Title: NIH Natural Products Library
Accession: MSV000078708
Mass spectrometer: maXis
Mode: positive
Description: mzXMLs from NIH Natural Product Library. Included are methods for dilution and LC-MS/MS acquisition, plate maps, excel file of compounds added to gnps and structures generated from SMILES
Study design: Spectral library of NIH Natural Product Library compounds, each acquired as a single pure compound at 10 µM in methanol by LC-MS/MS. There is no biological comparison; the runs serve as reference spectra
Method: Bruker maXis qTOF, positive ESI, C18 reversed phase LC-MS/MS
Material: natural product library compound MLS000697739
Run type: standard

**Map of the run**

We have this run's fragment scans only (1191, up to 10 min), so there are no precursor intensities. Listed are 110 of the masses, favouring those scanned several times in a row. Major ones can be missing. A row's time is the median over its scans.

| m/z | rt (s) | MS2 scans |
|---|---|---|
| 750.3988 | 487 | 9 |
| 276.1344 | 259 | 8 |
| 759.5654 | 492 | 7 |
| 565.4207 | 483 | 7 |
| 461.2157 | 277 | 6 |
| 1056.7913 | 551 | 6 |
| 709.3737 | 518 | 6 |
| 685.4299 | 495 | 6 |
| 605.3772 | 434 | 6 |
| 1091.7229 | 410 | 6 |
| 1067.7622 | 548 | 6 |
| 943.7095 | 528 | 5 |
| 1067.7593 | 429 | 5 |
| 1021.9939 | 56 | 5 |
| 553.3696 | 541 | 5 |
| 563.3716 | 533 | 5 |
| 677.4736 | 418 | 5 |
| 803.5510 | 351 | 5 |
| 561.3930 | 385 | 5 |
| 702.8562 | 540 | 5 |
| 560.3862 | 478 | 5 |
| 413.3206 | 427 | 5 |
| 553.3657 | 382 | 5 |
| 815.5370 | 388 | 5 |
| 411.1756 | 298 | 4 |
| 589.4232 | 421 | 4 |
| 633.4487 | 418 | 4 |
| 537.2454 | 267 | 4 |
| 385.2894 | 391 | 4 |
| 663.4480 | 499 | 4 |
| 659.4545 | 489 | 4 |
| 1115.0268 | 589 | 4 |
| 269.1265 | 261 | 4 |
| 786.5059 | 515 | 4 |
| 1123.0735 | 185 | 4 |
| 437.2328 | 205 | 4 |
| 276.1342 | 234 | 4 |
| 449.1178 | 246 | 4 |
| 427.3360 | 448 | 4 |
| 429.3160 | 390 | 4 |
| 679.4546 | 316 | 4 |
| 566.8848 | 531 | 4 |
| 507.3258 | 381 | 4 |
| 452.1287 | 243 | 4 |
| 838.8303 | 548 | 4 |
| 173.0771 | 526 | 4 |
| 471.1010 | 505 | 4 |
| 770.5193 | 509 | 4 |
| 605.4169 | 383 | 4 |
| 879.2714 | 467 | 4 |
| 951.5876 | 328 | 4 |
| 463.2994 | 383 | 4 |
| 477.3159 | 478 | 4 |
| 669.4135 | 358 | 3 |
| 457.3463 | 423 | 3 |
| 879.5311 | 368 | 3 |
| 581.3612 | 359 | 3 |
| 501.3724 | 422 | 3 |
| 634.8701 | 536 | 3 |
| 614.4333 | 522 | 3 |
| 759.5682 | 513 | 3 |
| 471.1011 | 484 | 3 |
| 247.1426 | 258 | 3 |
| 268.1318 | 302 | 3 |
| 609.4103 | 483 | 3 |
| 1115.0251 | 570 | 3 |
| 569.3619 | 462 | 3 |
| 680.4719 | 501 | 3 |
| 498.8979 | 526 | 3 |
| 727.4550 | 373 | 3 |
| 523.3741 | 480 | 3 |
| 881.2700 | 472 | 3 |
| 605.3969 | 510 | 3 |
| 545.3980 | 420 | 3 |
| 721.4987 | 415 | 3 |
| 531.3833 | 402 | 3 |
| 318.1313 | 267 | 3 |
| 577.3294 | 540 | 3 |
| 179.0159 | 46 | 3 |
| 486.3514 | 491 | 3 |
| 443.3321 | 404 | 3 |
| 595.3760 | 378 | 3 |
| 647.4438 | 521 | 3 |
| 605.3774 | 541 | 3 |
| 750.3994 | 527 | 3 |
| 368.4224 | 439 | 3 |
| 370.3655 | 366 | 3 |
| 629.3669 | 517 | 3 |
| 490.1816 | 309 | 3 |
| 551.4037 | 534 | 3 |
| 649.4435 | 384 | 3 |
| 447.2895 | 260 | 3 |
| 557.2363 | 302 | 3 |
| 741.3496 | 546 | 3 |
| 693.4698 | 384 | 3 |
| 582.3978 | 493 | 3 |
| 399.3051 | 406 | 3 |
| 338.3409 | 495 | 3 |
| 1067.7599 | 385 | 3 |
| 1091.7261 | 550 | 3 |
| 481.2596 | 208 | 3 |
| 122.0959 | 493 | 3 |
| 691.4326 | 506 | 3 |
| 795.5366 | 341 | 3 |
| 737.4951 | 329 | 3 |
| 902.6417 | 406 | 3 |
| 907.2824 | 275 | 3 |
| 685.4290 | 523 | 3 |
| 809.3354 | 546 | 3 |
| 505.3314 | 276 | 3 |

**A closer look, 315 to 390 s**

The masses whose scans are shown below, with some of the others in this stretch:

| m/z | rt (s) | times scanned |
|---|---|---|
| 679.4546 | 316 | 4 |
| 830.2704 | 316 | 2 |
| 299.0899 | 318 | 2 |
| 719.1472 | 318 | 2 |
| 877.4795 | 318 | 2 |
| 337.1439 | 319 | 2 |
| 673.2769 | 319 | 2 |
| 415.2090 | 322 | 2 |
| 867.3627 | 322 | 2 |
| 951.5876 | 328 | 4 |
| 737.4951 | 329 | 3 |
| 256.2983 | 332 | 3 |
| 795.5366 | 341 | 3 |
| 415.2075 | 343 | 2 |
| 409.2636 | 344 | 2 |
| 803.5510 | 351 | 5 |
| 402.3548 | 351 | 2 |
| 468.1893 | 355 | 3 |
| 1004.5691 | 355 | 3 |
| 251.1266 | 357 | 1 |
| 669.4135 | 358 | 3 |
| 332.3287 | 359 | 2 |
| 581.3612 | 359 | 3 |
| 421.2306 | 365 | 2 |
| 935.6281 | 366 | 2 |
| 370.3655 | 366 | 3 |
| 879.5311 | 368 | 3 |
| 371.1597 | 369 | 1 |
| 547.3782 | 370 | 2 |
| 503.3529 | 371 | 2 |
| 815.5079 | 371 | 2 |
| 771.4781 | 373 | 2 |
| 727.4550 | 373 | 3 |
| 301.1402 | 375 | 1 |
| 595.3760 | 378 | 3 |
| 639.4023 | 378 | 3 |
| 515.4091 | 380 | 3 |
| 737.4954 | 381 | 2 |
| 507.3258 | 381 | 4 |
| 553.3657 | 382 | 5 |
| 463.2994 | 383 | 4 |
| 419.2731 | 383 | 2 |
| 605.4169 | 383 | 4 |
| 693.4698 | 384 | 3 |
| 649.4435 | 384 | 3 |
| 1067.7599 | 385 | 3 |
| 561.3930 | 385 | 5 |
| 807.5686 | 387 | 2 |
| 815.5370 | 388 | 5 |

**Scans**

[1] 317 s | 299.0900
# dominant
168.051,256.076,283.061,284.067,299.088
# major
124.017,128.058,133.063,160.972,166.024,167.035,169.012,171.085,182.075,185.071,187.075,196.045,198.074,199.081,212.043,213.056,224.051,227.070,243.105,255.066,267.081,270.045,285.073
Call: Ion formula C17H15O5+; adduct and structure open. Much of the strong signal is not assigned to this ion.

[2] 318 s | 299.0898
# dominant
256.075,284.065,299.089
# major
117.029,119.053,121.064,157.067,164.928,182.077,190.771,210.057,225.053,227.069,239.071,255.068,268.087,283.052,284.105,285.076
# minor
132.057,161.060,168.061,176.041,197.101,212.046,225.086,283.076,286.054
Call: C17H15O5+; most likely C17H14O5 as [M+H]+. No structure assigned. Much of the strong signal is not assigned to this ion.

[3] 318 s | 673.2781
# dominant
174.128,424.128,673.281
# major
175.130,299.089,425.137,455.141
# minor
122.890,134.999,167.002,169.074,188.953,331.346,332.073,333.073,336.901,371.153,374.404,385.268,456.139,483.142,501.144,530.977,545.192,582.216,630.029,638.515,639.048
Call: Precursor loses C3H9NO2 to 582.216. Candidate ion formulas, none certain: C41H36F3N4O2+ 0.62. The first would be C41H35F3N4O2 as [M+H]+. Assuming C41H36F3N4O2+: fragments: 582.216 C38H27F3N3+, 456.139 C31H19FNO2+, 169.074 C6H9N4O2+. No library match.

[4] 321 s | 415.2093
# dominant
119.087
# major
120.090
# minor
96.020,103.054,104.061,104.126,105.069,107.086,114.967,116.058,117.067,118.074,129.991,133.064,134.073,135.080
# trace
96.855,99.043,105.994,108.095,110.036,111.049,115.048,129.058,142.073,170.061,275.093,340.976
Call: Tentative composition C24H31O6+. Estimated probability 0.84.
Fragment ions:
  135.080 C9H11O+
  133.064 C9H9O+
  119.087 C9H11+
  107.086 C8H11+
  105.069 C8H9+
  103.054 C8H7+

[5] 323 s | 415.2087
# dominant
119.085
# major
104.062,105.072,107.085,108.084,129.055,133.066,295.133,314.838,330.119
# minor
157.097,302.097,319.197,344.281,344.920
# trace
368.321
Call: Tentative composition C24H31O6+. Estimated probability 0.81.
Fragment ions:
  295.133 C19H19O3+
  133.066 C9H9O+
  129.055 C6H9O3+
  119.085 C9H11+
  107.085 C8H11+

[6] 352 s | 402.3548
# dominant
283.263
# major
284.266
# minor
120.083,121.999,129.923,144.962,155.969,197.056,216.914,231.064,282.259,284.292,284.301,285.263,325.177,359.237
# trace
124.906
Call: Tentative composition C23H48NO4+. A better scan would help confirm this. Much of the strong signal is not assigned to this ion.

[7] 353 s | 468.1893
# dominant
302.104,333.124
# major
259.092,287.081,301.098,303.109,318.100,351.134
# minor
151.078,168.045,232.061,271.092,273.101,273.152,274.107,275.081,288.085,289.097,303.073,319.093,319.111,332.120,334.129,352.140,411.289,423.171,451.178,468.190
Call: Tentatively COc1cc(-c2nc(C(=O)NCc3ccccc3)cc3c2[nH]c2ccccc23)cc(OC)c1OC (C28H25N3O4, [M+H]+). Estimated probability 0.57.
Fragment ions:
  468.190 C28H26N3O4+ (precursor)
  423.171 C27H23N2O3+
  351.134 C20H19N2O4+
  333.124 C20H17N2O3+
  332.120 C23H14N3+
  301.098 C19H13N2O2+
  289.097 C18H13N2O2+
  287.081 C18H11N2O2+
  275.081 C17H11N2O2+
  274.107 C15H16NO4+
  273.101 C18H13N2O+
  232.061 C12H10NO4+
  168.045 C11H6NO+
Structure candidates for C28H25N3O4 [M+H]+, most likely first:
  57% COc1cc(-c2nc(C(=O)NCc3ccccc3)cc3c2[nH]c2ccccc23)cc(OC)c1OC
  43% not listed

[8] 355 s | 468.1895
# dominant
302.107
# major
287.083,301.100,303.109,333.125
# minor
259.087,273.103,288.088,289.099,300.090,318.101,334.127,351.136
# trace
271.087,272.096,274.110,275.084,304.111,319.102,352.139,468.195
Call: Tentatively COc1cc(-c2nc(C(=O)NCc3ccccc3)cc3c2[nH]c2ccccc23)cc(OC)c1OC (C28H25N3O4, [M+H]+). Estimated probability 0.59.
Fragment ions:
  468.195 C28H26N3O4+ (precursor)
  318.101 C22H12N3+
  287.083 C18H11N2O2+
  274.110 C15H16NO4+
  273.103 C18H13N2O+
  271.087 C18H11N2O+
  259.087 C17H11N2O+
Structure candidates for C28H25N3O4 [M+H]+, most likely first:
  59% COc1cc(-c2nc(C(=O)NCc3ccccc3)cc3c2[nH]c2ccccc23)cc(OC)c1OC
  41% not listed

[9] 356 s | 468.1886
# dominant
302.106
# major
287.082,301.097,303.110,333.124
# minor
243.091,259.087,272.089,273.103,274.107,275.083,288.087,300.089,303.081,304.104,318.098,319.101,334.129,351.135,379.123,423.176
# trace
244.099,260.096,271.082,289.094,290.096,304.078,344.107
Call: Tentatively COc1cc(-c2nc(C(=O)NCc3ccccc3)cc3c2[nH]c2ccccc23)cc(OC)c1OC (C28H25N3O4, [M+H]+). Estimated probability 0.58.
Fragment ions:
  423.176 C27H23N2O3+
  379.123 C28H15N2+
  351.135 C20H19N2O4+
  333.124 C20H17N2O3+
  301.097 C19H13N2O2+
  287.082 C18H11N2O2+
  275.083 C17H11N2O2+
  274.107 C15H16NO4+
  273.103 C18H13N2O+
  272.089 C15H14NO4+
  259.087 C17H11N2O+
  243.091 C17H11N2+
Structure candidates for C28H25N3O4 [M+H]+, most likely first:
  58% COc1cc(-c2nc(C(=O)NCc3ccccc3)cc3c2[nH]c2ccccc23)cc(OC)c1OC
  42% not listed

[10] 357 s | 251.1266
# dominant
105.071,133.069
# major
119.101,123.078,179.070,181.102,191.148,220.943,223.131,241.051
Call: Tentative composition C14H19O4+. A better scan would help confirm this. Much of the strong signal is not assigned to this ion.

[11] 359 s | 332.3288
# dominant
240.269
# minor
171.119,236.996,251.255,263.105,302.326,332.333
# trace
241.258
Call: Tentatively Benzyl-dimethyl-tetradecylammonium, CCCCCCCCCCCCCC[N+](C)(C)Cc1ccccc1 or a related isomer (C23H42N, [M]+). Estimated probability 0.65.
Fragment ions:
  332.333 C23H42N+ (precursor)
  240.269 C16H34N+

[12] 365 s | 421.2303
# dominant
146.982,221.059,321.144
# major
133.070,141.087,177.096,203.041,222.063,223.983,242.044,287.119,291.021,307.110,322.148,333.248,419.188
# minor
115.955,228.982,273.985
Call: [M+Na]+ of C18H39O7P, probably Tri(butoxyethyl)phosphate, CCCCOCCOP(=O)(OCCOCCCC)OCCOCCCC.

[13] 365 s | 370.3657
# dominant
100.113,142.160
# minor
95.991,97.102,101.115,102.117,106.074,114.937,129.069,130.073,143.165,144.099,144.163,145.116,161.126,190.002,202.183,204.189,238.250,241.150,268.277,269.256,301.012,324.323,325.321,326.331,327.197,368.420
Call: Tentative composition C23H48NO2+. Estimated probability 0.60.
Fragment ions:
  202.183 C11H24NO2+
  142.160 C9H20N+
  100.113 C6H14N+
  97.102 C7H13+

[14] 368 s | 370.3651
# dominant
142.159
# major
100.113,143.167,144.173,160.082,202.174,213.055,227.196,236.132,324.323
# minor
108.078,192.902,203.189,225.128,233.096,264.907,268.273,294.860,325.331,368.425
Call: Tentative composition C23H48NO2+. A better scan would help confirm this. Much of the strong signal is not assigned to this ion.

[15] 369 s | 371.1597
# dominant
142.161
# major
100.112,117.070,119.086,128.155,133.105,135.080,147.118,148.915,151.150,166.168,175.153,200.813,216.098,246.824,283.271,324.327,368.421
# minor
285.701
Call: Fragments with one fitting formula: 151.150 C11H19+, 100.112 C6H14N+. Formula: undetermined. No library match.

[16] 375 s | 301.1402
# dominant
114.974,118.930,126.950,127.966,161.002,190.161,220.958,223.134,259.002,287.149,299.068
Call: Ion formula C16H22NaO4+; adduct and structure open. This ion alone may not settle the call. Much of the strong signal is not assigned to this ion.

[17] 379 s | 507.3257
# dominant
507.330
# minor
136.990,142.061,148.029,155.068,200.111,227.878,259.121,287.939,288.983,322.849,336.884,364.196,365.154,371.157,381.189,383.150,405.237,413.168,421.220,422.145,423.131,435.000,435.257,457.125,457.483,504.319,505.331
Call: Tentative composition C29H47O7+. A better scan would help confirm this.

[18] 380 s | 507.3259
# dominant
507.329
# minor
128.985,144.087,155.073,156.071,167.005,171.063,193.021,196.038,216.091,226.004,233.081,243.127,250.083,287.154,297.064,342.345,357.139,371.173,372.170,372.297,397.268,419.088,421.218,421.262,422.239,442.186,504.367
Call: Tentative composition C29H47O7+. A better scan would help confirm this.

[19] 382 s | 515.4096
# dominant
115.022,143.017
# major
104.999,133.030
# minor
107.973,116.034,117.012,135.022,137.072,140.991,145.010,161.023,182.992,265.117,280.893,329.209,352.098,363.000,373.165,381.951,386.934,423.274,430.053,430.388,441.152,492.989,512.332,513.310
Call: Tentative composition C30H59O4S+. Estimated probability 0.69.
Fragment ions:
  143.017 C6H7O2S+
  115.022 C5H7OS+

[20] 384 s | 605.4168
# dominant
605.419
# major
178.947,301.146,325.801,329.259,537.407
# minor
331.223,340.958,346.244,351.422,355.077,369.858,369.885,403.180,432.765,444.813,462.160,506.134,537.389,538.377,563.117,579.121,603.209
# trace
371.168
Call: Tentative composition C30H62NaO10+. This ion alone may not settle the call. Much of the strong signal is not assigned to this ion.

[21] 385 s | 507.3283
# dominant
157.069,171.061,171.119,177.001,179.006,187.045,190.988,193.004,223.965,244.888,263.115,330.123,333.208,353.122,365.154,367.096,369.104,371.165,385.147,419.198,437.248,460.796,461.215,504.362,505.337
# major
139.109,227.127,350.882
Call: Tentative composition C29H47O7+. A better scan would help confirm this. Much of the strong signal is not assigned to this ion.

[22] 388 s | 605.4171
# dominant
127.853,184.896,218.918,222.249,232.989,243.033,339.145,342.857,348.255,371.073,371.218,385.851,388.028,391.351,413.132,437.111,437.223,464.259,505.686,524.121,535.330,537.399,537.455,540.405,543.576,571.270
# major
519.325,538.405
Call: Tentative composition C30H62NaO10+. This ion alone may not settle the call.

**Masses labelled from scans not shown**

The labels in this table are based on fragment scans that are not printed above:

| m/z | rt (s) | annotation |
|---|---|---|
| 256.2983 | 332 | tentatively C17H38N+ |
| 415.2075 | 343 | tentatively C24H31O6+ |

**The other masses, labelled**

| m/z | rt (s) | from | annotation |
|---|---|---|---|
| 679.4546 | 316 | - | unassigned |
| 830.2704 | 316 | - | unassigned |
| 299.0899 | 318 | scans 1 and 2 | probably C17H14O5 [M+H]+ (the spectrum may be mixed) |
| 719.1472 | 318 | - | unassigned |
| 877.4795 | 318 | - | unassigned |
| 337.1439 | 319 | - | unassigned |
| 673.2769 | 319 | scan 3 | unassigned |
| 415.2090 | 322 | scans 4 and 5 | tentatively C24H31O6+ |
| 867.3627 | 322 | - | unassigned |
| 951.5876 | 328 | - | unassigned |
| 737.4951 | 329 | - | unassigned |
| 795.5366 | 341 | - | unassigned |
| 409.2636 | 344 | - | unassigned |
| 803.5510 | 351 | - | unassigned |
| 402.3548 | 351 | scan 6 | tentatively C23H48NO4+ (the spectrum may be mixed) |
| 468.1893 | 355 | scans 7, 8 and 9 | tentatively COc1cc(-c2nc(C(=O)NCc3ccccc3)cc3c2[nH]c2ccccc23)cc(OC)c1OC, C28H25N3O4 [M+H]+ |
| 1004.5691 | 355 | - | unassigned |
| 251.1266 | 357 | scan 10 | tentatively C14H19O4+ (the spectrum may be mixed) |
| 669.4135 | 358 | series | probably an ethoxylated polymer, in a series with steps of C2H4O |
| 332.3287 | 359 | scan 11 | tentatively Benzyl-dimethyl-tetradecylammonium or an isomer, C23H42N [M]+, usually a lab contaminant |
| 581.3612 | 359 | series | probably an ethoxylated polymer, in a series with steps of C2H4O |
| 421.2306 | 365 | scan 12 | likely Tri(butoxyethyl)phosphate, C18H39O7P [M+Na]+, usually a lab contaminant |
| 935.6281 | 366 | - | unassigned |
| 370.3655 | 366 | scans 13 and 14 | tentatively C23H48NO2+ |
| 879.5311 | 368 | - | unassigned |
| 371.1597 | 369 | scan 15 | unassigned |
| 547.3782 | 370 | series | probably an ethoxylated polymer, in a series with steps of C2H4O |
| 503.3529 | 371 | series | probably an ethoxylated polymer, in a series with steps of C2H4O |
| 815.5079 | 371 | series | probably an ethoxylated polymer, in a series with steps of C2H4O |
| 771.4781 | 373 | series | probably an ethoxylated polymer, in a series with steps of C2H4O |
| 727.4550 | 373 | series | probably an ethoxylated polymer, in a series with steps of C2H4O |
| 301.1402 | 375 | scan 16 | probably C16H22NaO4+ (the spectrum may be mixed) |
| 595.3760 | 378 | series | probably an ethoxylated polymer, in a series with steps of C2H4O |
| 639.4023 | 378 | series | probably an ethoxylated polymer, in a series with steps of C2H4O |
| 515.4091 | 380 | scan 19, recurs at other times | tentatively C30H59O4S+ (perhaps background, or a peak's tail) |
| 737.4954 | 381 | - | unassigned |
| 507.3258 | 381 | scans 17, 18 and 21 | tentatively C29H47O7+, in a PEG-type series, so probably a contaminant |
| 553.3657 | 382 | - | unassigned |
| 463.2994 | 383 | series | probably an ethoxylated polymer, in a series with steps of C2H4O |
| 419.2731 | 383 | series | probably an ethoxylated polymer, in a series with steps of C2H4O |
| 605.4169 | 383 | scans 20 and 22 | tentatively C30H62NaO10+ (the spectrum may be mixed) |
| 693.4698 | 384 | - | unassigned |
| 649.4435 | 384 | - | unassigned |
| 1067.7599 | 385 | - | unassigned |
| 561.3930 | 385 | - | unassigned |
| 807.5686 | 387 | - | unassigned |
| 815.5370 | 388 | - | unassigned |